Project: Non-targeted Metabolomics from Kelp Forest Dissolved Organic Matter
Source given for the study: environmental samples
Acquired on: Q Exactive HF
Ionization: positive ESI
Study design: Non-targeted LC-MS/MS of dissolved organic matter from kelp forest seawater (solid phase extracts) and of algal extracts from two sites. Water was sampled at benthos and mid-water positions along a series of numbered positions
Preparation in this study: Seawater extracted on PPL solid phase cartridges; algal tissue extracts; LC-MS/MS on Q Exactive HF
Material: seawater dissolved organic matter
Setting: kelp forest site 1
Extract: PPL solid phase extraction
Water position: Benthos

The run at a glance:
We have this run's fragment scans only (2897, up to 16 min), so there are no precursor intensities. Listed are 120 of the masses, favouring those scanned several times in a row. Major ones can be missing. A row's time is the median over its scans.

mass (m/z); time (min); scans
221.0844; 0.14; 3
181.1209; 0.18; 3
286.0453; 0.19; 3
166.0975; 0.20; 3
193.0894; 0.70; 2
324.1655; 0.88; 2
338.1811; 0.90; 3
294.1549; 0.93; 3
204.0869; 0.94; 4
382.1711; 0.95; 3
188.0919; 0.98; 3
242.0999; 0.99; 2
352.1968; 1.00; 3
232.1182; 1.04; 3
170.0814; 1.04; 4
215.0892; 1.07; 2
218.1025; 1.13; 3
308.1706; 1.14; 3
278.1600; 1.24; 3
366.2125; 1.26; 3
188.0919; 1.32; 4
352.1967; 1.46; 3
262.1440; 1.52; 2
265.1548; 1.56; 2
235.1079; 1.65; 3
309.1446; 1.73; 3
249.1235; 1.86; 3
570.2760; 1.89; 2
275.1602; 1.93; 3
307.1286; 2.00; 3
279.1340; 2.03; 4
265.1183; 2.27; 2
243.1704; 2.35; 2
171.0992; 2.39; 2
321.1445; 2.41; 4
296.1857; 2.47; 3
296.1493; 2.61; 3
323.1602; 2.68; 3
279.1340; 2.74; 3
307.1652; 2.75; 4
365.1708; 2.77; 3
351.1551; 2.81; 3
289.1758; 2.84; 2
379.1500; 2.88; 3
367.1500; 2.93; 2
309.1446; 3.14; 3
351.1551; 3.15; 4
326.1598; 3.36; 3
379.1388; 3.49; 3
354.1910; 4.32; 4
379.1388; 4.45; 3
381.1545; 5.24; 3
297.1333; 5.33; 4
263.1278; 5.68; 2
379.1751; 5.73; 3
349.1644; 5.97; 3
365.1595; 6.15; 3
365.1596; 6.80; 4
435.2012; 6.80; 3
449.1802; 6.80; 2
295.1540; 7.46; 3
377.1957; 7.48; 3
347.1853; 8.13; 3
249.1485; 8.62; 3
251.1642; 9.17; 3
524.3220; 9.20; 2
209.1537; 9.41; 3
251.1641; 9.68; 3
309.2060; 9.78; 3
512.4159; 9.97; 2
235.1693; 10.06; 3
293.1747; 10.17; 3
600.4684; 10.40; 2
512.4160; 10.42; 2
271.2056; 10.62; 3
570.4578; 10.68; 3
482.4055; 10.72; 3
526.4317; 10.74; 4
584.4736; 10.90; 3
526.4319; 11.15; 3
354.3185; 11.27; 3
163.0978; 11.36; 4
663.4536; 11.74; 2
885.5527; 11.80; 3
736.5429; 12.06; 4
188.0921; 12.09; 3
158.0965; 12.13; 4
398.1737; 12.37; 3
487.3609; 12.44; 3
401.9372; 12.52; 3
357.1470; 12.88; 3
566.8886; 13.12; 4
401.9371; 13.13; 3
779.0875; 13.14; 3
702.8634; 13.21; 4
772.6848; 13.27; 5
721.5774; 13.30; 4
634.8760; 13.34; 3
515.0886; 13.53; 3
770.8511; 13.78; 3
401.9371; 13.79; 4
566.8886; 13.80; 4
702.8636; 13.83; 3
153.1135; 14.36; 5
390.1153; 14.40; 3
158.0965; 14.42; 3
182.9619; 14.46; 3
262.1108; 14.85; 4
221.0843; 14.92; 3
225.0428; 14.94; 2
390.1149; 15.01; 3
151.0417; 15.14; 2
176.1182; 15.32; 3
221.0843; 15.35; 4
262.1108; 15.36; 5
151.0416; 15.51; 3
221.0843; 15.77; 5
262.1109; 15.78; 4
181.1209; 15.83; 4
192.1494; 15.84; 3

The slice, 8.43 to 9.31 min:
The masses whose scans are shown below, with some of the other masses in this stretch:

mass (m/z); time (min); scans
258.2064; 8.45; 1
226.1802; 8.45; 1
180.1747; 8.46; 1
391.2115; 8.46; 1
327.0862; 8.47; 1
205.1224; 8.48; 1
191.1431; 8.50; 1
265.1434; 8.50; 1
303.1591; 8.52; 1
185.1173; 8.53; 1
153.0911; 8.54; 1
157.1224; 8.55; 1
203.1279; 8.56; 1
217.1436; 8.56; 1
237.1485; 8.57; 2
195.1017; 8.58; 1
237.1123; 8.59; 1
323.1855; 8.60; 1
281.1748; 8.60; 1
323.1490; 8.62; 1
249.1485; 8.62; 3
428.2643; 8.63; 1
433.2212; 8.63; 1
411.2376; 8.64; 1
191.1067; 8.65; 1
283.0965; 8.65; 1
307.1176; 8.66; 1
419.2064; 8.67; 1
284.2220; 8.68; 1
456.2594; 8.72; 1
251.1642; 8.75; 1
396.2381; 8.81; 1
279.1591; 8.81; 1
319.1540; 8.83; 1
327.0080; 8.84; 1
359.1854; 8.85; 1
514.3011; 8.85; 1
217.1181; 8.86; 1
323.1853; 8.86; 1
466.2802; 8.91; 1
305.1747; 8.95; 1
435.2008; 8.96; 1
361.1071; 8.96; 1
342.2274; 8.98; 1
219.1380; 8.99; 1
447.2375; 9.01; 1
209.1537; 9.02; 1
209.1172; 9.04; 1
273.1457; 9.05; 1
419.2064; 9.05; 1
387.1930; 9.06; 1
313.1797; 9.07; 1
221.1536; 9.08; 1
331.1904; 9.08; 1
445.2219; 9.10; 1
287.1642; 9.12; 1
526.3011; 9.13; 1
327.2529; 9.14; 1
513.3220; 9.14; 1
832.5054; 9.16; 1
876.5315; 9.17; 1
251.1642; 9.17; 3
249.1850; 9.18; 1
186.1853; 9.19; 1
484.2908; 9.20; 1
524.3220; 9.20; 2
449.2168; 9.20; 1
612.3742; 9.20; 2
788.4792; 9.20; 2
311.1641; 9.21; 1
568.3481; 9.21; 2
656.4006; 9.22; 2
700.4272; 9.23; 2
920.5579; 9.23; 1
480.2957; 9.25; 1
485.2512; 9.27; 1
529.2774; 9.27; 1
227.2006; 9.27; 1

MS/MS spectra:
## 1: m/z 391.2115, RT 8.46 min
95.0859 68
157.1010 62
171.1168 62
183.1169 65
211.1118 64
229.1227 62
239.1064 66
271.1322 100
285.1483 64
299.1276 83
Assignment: Likely formula C22H30O6 ([M+H]+, ion C22H31O6+).
Candidates for C22H30O6 [M+H]+, with the chance of each:
Neoquassin, COC1=CC(C)C2CC3OC(O)CC4C(C)=C(OC)C(=O)C(C2(C)C1=O)C34C 27%
none of these 73%
Annotated peaks:
285.1483 C18H21O3+
229.1227 C15H17O2+
211.1118 C15H15O+
183.1169 C14H15+
171.1168 C13H15+
157.1010 C12H13+
95.0859 C7H11+

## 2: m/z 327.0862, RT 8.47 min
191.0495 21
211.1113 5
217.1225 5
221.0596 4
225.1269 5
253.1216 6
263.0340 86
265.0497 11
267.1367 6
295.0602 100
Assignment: Likely formula C18H14O6 ([M+H]+, ion C18H15O6+).
Annotated peaks:
295.0602 C17H11O5+ (loss of CH4O)
265.0497 C16H9O4+ (loss of C2H6O2)
221.0596 C15H9O2+
211.1113 C15H15O+

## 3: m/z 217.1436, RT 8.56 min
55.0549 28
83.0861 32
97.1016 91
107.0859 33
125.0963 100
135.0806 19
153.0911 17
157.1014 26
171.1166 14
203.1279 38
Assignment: Likely formula C11H20O4 ([M+H]+, ion C11H21O4+).
Candidates for C11H20O4 [M+H]+, with the chance of each:
Dimethyl azelate, COC(=O)CCCCCCCC(=O)OC 16%
azelaic acid monoethyl ester, CCOC(=O)CCCCCCCC(=O)O 7%
10-Methoxy-10-oxodecanoic acid, COC(=O)CCCCCCCCC(=O)O 6%
none of these 71%
Annotated peaks:
203.1279 C10H19O4+ (loss of CH2)
153.0911 C9H13O2+
135.0806 C9H11O+
125.0963 C8H13O+ (loss of C3H8O3)
107.0859 C8H11+
97.1016 C7H13+
83.0861 C6H11+
55.0549 C4H7+

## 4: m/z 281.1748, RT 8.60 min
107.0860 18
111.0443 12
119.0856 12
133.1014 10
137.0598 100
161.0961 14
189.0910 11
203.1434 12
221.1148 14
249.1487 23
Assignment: Likely formula C16H24O4 ([M+H]+, ion C16H25O4+).
Annotated peaks:
249.1487 C15H21O3+ (loss of CH4O)
203.1434 C14H19O+ (loss of C2H6O3)
161.0961 C11H13O+
137.0598 C8H9O2+
133.1014 C10H13+
119.0856 C9H11+
111.0443 C6H7O2+
107.0860 C8H11+

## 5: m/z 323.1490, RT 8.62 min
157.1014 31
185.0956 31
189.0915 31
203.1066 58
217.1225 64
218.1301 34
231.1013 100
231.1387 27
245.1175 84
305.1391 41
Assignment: Likely formula C17H22O6 ([M+H]+, ion C17H23O6+).
Annotated peaks:
305.1391 C17H21O5+ (loss of H2O)
245.1175 C15H17O3+ (loss of C2H6O3)
231.1387 C15H19O2+ (loss of C2H4O4)
231.1013 C14H15O3+ (loss of C3H8O3)
218.1301 C14H18O2+•
217.1225 C14H17O2+
203.1066 C13H15O2+
189.0915 C12H13O2+
185.0956 C13H13O+
157.1014 C12H13+

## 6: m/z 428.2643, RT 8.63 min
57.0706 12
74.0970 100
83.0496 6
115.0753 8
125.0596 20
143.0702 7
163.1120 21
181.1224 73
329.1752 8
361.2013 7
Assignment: Tentative composition C22H38NO7+. Another ion of the same compound would help confirm this.
Annotated peaks:
361.2013 C21H29O5+
329.1752 C20H25O4+
181.1224 C11H17O2+
163.1120 C11H15O+
143.0702 C7H11O3+
125.0596 C7H9O2+
115.0753 C6H11O2+
83.0496 C5H7O+
57.0706 C4H9+

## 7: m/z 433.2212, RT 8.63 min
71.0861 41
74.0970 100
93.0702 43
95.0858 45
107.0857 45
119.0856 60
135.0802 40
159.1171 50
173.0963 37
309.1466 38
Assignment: Small ions: 159.1171 C12H15+, 119.0856 C9H11+, 107.0857 C8H11+, 95.0858 C7H11+, 93.0702 C7H9+, 74.0970 C4H12N+, 71.0861 C5H11+. No formula scored well. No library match.

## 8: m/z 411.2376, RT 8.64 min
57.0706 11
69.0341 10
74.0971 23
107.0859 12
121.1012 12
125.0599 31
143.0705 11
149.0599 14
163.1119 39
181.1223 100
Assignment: Likely formula C22H34O7 ([M+H]+, ion C22H35O7+).
Annotated peaks:
181.1223 C11H17O2+
163.1119 C11H15O+
149.0599 C9H9O2+
143.0705 C7H11O3+
125.0599 C7H9O2+
121.1012 C9H13+
107.0859 C8H11+
69.0341 C4H5O+
57.0706 C4H9+

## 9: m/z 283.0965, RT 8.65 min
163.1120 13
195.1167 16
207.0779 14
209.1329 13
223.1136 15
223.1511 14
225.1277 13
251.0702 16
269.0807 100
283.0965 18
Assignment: Likely formula C17H14O4 ([M+H]+, ion C17H15O4+).

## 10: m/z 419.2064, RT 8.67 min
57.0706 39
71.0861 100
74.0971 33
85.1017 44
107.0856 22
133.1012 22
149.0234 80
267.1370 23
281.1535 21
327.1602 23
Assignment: Tentative composition C23H31O7+.
Annotated peaks:
327.1602 C20H23O4+ (loss of C3H8O3)
281.1535 C19H21O2+
149.0234 C8H5O3+
133.1012 C10H13+
107.0856 C8H11+
85.1017 C6H13+
71.0861 C5H11+
57.0706 C4H9+

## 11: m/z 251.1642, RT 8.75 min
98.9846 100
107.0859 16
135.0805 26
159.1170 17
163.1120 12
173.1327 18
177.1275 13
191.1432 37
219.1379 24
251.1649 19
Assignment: Likely formula C15H22O3 ([M+H]+, ion C15H23O3+).
Annotated peaks:
251.1649 precursor
219.1379 C14H19O2+ (loss of CH4O)
191.1432 C13H19O+ (loss of C2H4O2)
177.1275 C12H17O+ (loss of C3H6O2)
173.1327 C13H17+ (loss of C2H6O3)
163.1120 C11H15O+ (loss of C4H8O2)
159.1170 C12H15+ (loss of C3H8O3)
135.0805 C9H11O+
107.0859 C8H11+

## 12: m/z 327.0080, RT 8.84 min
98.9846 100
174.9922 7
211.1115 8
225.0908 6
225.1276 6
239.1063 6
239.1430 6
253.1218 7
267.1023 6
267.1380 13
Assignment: Likely formula C9H18Cl3O4P ([M+H]+, ion C9H19Cl3O4P+).

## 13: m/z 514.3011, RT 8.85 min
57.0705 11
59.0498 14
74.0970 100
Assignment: Small ions: 74.0970 C4H12N+. Ranked ion formulas (unconfirmed): C26H44NO9+, score 0.48. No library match.

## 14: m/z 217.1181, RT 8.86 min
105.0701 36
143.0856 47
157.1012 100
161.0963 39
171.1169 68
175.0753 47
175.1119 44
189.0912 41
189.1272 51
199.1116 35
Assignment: No formula scored well. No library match.

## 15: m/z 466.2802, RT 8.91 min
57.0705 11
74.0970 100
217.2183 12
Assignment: Ranked ion formulas (unconfirmed): C25H40NO7+, score 0.80. If C25H40NO7+: assigned ions: 74.0970 C4H12N+, 57.0705 C4H9+. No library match.

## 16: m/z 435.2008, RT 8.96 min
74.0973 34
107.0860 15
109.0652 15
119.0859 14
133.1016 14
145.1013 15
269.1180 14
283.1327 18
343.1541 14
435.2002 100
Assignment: Likely formula C23H30O8 ([M+H]+, ion C23H31O8+). This scan alone may not settle the call.
Annotated peaks:
435.2002 precursor
343.1541 C20H23O5+ (loss of C3H8O3)
283.1327 C18H19O3+
269.1180 C17H17O3+
145.1013 C11H13+
133.1016 C10H13+
119.0859 C9H11+
109.0652 C7H9O+
107.0860 C8H11+

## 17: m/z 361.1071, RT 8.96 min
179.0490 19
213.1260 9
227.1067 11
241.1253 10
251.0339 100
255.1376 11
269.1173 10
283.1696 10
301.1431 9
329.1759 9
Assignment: Ranked ion formulas (unconfirmed): C22H17O5+, score 0.60. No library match.

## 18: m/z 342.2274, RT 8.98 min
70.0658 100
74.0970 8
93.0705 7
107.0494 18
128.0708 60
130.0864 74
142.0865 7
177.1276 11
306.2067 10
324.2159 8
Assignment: Likely formula C18H31NO5 ([M+H]+, ion C18H32NO5+). Class: Carboxylic acids and derivatives.
Annotated peaks:
306.2067 C18H28NO3+ (loss of 2 H2O)
177.1276 C12H17O+
142.0865 C7H12NO2+
130.0864 C6H12NO2+
128.0708 C6H10NO2+
107.0494 C7H7O+
93.0705 C7H9+
74.0970 C4H12N+
70.0658 C4H8N+

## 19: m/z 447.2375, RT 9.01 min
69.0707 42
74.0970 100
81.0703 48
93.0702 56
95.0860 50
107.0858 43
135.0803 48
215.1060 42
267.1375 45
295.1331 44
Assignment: Tentative composition C25H35O7+.
Annotated peaks:
267.1375 C18H19O2+
135.0803 C9H11O+
107.0858 C8H11+
95.0860 C7H11+
93.0702 C7H9+
81.0703 C6H9+
69.0707 C5H9+

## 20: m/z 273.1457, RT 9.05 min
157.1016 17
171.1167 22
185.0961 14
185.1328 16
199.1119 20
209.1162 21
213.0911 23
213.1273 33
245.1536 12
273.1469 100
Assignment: Tentative composition C15H22NaO3+.
Annotated peaks:
273.1469 precursor
213.1273 C15H17O+
209.1162 C10H18NaO3+ (loss of C5H4)
199.1119 C14H15O+
185.1328 C14H17+
185.0961 C13H13O+
171.1167 C13H15+
157.1016 C12H13+

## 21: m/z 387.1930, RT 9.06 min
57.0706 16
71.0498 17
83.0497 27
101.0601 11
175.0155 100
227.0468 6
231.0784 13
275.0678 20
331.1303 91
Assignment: Tentative composition C21H27N2O5+.
Annotated peaks:
331.1303 C17H19N2O5+ (loss of C4H8)
275.0678 C13H11N2O5+
101.0601 C5H9O2+
83.0497 C5H7O+
71.0498 C4H7O+
57.0706 C4H9+

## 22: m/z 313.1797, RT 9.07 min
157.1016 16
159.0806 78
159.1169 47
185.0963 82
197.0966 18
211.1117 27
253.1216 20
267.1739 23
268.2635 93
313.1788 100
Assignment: The ion is C20H25O3+.
Annotated peaks:
313.1788 precursor
211.1117 C15H15O+
197.0966 C14H13O+
185.0963 C13H13O+
159.1169 C12H15+
159.0806 C11H11O+
157.1016 C12H13+

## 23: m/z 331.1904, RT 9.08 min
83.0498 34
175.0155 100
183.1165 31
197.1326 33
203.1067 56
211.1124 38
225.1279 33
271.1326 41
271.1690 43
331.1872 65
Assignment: Neutral losses: C2H4O2 to 271.1690. Small ions: 83.0498 C5H7O+. No formula scored well. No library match.

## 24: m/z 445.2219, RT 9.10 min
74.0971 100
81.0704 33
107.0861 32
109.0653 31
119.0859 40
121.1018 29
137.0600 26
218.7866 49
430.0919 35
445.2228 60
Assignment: Tentative composition C25H33O7+.
Annotated peaks:
445.2228 precursor
137.0600 C8H9O2+
121.1018 C9H13+
119.0859 C9H11+
109.0653 C7H9O+
107.0861 C8H11+
81.0704 C6H9+

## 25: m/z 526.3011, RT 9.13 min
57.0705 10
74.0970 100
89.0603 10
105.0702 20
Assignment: Tentative composition C27H44NO9+. This spectrum alone may not be enough to confirm it.
Annotated peaks:
105.0702 C8H9+
89.0603 C4H9O2+
57.0705 C4H9+

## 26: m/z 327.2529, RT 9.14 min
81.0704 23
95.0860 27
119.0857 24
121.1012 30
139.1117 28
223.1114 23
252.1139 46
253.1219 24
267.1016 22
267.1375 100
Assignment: Likely formula C19H34O4 ([M+H]+, ion C19H35O4+).

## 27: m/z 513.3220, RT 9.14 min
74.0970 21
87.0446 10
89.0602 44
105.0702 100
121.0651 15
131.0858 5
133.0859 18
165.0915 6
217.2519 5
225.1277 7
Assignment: Small ions: 165.0915 C10H13O2+, 133.0859 C6H13O3+, 131.0858 C10H11+, 121.0651 C8H9O+, 105.0702 C8H9+, 89.0602 C4H9O2+, 87.0446 C4H7O2+, 74.0970 C4H12N+. No formula scored well. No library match.

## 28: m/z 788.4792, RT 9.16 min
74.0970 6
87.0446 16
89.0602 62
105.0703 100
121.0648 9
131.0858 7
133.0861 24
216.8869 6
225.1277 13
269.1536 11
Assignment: Likely formula C40H66O14 ([M+NH4]+, ion C40H70NO14+).
Annotated peaks:
269.1536 C18H21O2+
225.1277 C16H17O+
133.0861 C6H13O3+
131.0858 C10H11+
121.0648 C8H9O+
105.0703 C8H9+
89.0602 C4H9O2+
87.0446 C4H7O2+

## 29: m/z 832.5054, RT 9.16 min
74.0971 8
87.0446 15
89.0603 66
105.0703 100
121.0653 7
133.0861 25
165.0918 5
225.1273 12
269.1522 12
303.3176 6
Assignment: Likely formula C42H70O15 ([M+NH4]+, ion C42H74NO15+).
Candidates for C42H70O15 [M+NH4]+, with the chance of each:
OCCOCCOCCOCCOCCOCCOCCOCCOCCOCCOCCOCCOCCOCCOc1ccc(CCc2ccccc2)cc1 (in silico) 7%
CC(c1ccccc1)c1ccc(OCCOCCOCCOCCOCCOCCOCCOCCOCCOCCOCCOCCOCCOCCO)cc1 (in silico) 3%
none of these 90%
Annotated peaks:
225.1273 C16H17O+
165.0918 C10H13O2+
133.0861 C6H13O3+
121.0653 C8H9O+
105.0703 C8H9+
89.0603 C4H9O2+
87.0446 C4H7O2+

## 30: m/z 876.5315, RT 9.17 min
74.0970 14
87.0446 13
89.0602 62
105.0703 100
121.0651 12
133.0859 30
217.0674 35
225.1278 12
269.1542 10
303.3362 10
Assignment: Likely formula C44H74O16 ([M+NH4]+, ion C44H78NO16+).
Annotated peaks:
269.1542 C18H21O2+
225.1278 C16H17O+
133.0859 C6H13O3+
121.0651 C8H9O+
105.0703 C8H9+
89.0602 C4H9O2+
87.0446 C4H7O2+

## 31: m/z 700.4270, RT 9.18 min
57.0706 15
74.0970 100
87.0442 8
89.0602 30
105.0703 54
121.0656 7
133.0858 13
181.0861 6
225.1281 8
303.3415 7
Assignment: Tentative composition C36H62NO12+.
Annotated peaks:
225.1281 C16H17O+
181.0861 C10H13O3+
133.0858 C6H13O3+
121.0656 C8H9O+
105.0703 C8H9+
89.0602 C4H9O2+
87.0442 C4H7O2+
57.0706 C4H9+

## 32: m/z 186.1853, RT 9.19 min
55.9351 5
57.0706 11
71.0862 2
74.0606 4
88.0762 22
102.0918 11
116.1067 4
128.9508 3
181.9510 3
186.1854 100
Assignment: [M+H]+ of C11H23NO; probably undecanamide, CCCCCCCCCCC(N)=O or a near isomer.
Annotated peaks:
186.1854 precursor
116.1067 C6H14NO+ (loss of C5H10)
102.0918 C5H12NO+ (loss of C6H12)
88.0762 C4H10NO+ (loss of C7H14)
74.0606 C3H8NO+
71.0862 C5H11+
57.0706 C4H9+

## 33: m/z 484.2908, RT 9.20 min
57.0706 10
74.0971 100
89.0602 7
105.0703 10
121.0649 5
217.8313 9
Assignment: Ranked ion formulas (unconfirmed): C25H42NO8+, score 0.52. If C25H42NO8+: assigned ions: 121.0649 C8H9O+, 105.0703 C8H9+, 89.0602 C4H9O2+, 57.0706 C4H9+. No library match.

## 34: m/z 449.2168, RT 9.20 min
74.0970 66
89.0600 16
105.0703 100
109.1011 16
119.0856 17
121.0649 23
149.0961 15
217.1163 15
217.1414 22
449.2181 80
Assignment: Tentative composition C24H33O8+.
Annotated peaks:
449.2181 precursor
149.0961 C10H13O+
121.0649 C8H9O+
119.0856 C9H11+
109.1011 C8H13+
105.0703 C8H9+
89.0600 C4H9O2+

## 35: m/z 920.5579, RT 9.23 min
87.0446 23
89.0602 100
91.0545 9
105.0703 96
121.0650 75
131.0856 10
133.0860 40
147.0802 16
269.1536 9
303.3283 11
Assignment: Likely formula C46H78O17 ([M+NH4]+, ion C46H82NO17+).
Annotated peaks:
269.1536 C18H21O2+
147.0802 C10H11O+
133.0860 C6H13O3+
131.0856 C10H11+
121.0650 C8H9O+
105.0703 C8H9+
91.0545 C7H7+
89.0602 C4H9O2+
87.0446 C4H7O2+

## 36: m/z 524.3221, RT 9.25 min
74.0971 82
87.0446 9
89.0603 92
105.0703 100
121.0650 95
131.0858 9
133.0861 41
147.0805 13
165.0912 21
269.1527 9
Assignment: Tentative composition C28H46NO8+.
Annotated peaks:
165.0912 C10H13O2+
147.0805 C10H11O+
131.0858 C10H11+
121.0650 C8H9O+
105.0703 C8H9+
87.0446 C4H7O2+

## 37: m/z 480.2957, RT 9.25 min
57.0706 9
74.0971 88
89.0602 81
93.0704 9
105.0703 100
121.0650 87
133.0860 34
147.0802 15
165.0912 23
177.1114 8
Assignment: The ion is C26H42NO7+. This scan alone may not settle the call.
Annotated peaks:
165.0912 C10H13O2+
147.0802 C10H11O+
121.0650 C8H9O+
105.0703 C8H9+
93.0704 C7H9+
57.0706 C4H9+

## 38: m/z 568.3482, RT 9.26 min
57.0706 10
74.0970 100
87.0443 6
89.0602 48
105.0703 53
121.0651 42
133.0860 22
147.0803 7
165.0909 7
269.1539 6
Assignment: The ion is C30H50NO9+. This scan alone may not settle the call.
Annotated peaks:
269.1539 C18H21O2+
165.0909 C10H13O2+
147.0803 C10H11O+
133.0860 C6H13O3+
121.0651 C8H9O+
105.0703 C8H9+
89.0602 C4H9O2+
87.0443 C4H7O2+
57.0706 C4H9+

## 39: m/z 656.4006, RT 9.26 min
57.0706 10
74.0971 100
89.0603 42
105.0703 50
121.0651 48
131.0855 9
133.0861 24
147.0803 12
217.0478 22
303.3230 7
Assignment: The ion is C34H58NO11+. This scan alone may not settle the call.
Annotated peaks:
147.0803 C10H11O+
133.0861 C6H13O3+
131.0855 C10H11+
121.0651 C8H9O+
105.0703 C8H9+
89.0603 C4H9O2+
57.0706 C4H9+

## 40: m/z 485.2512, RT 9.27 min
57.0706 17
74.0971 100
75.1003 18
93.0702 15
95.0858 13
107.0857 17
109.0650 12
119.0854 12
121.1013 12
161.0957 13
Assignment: Small ions: 121.1013 C9H13+, 119.0854 C9H11+, 109.0650 C7H9O+, 107.0857 C8H11+, 95.0858 C7H11+, 93.0702 C7H9+, 74.0971 C4H12N+. No formula scored well. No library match.

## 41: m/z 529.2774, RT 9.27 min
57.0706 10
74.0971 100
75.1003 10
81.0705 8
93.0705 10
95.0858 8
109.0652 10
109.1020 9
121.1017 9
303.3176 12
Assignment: Tentative composition C28H42NaO8+. Another ion of the same compound would help confirm this. Much of the strong signal is not assigned to this ion.

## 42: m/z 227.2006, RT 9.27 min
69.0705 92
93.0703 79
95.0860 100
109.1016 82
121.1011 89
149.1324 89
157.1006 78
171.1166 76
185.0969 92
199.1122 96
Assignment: The ion is C14H27O2+.

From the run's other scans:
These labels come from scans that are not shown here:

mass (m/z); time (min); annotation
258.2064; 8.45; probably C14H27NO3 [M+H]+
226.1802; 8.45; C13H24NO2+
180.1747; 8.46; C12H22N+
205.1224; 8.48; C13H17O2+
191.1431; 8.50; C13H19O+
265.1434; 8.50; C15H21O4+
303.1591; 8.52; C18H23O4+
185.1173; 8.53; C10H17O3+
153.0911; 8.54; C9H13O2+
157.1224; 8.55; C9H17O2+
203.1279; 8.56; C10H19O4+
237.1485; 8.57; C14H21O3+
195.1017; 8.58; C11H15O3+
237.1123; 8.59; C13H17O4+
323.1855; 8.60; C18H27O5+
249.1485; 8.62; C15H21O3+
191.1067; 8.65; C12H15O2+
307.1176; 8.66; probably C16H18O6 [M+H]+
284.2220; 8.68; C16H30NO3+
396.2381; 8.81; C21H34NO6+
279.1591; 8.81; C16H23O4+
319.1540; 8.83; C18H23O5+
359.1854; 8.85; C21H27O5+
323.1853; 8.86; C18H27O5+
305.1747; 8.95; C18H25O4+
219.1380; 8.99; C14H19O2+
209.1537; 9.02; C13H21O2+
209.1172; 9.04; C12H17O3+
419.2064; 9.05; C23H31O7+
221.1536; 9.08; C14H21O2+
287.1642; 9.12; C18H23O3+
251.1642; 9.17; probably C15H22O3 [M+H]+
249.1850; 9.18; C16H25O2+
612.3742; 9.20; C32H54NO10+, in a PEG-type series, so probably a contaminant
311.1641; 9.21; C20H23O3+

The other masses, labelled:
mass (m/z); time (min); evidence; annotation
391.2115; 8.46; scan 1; probably C22H30O6 [M+H]+
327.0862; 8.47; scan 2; probably C18H14O6 [M+H]+
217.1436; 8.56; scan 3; probably C11H20O4 [M+H]+
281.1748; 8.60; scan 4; probably C16H24O4 [M+H]+
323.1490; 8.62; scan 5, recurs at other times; probably C17H22O6 [M+H]+ (perhaps background, or a peak's tail)
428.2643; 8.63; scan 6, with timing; probably [M+NH4]+ of the molecule that gives 411.2376 (C22H34O7)
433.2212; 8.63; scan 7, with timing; probably [M+Na]+ of the molecule that gives 411.2376 (C22H34O7)
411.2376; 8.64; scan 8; probably C22H34O7 [M+H]+
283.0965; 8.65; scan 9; probably C17H14O4 [M+H]+
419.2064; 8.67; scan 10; tentatively C23H31O7+
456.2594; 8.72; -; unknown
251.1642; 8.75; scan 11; probably C15H22O3 [M+H]+
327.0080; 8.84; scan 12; probably C9H18Cl3O4P [M+H]+
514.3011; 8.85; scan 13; unknown
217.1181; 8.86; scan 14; unknown
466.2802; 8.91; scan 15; unknown
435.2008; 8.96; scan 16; probably C23H30O8 [M+H]+
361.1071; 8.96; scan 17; unknown
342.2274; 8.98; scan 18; probably C18H31NO5 [M+H]+
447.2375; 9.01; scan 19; tentatively C25H35O7+
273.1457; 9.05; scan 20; tentatively C15H22NaO3+
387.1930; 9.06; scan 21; tentatively C21H27N2O5+
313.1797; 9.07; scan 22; C20H25O3+
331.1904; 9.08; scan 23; unknown
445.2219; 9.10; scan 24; tentatively C25H33O7+
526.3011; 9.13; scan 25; tentatively C27H44NO9+
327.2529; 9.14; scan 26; probably C19H34O4 [M+H]+
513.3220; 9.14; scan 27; unknown
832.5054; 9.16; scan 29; probably C42H70O15 [M+NH4]+
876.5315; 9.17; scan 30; probably C44H74O16 [M+NH4]+
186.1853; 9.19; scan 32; likely undecanamide or an isomer, C11H23NO [M+H]+
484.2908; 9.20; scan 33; unknown
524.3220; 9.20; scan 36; tentatively C28H46NO8+, in a PEG-type series, so probably a contaminant
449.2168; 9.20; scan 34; tentatively C24H33O8+
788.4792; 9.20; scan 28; probably C40H66O14 [M+NH4]+
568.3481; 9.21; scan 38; probably C30H50NO9+, in a PEG-type series, so probably a contaminant
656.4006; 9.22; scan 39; probably C34H58NO11+, in a PEG-type series, so probably a contaminant
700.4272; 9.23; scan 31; tentatively C36H62NO12+, in a PEG-type series, so probably a contaminant
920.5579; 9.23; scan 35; probably C46H78O17 [M+NH4]+
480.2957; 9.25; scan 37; probably C26H42NO7+, in a PEG-type series, so probably a contaminant
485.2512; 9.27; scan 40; unknown
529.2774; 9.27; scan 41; tentatively C28H42NaO8+ (the spectrum may be mixed)
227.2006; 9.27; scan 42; probably C14H27O2+

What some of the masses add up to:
- At 8.64 min, 3 masses probably come from one molecule, C22H34O7: 411.2376 [M+H]+, 433.2212 [M+Na]+ and 428.2643 [M+NH4]+.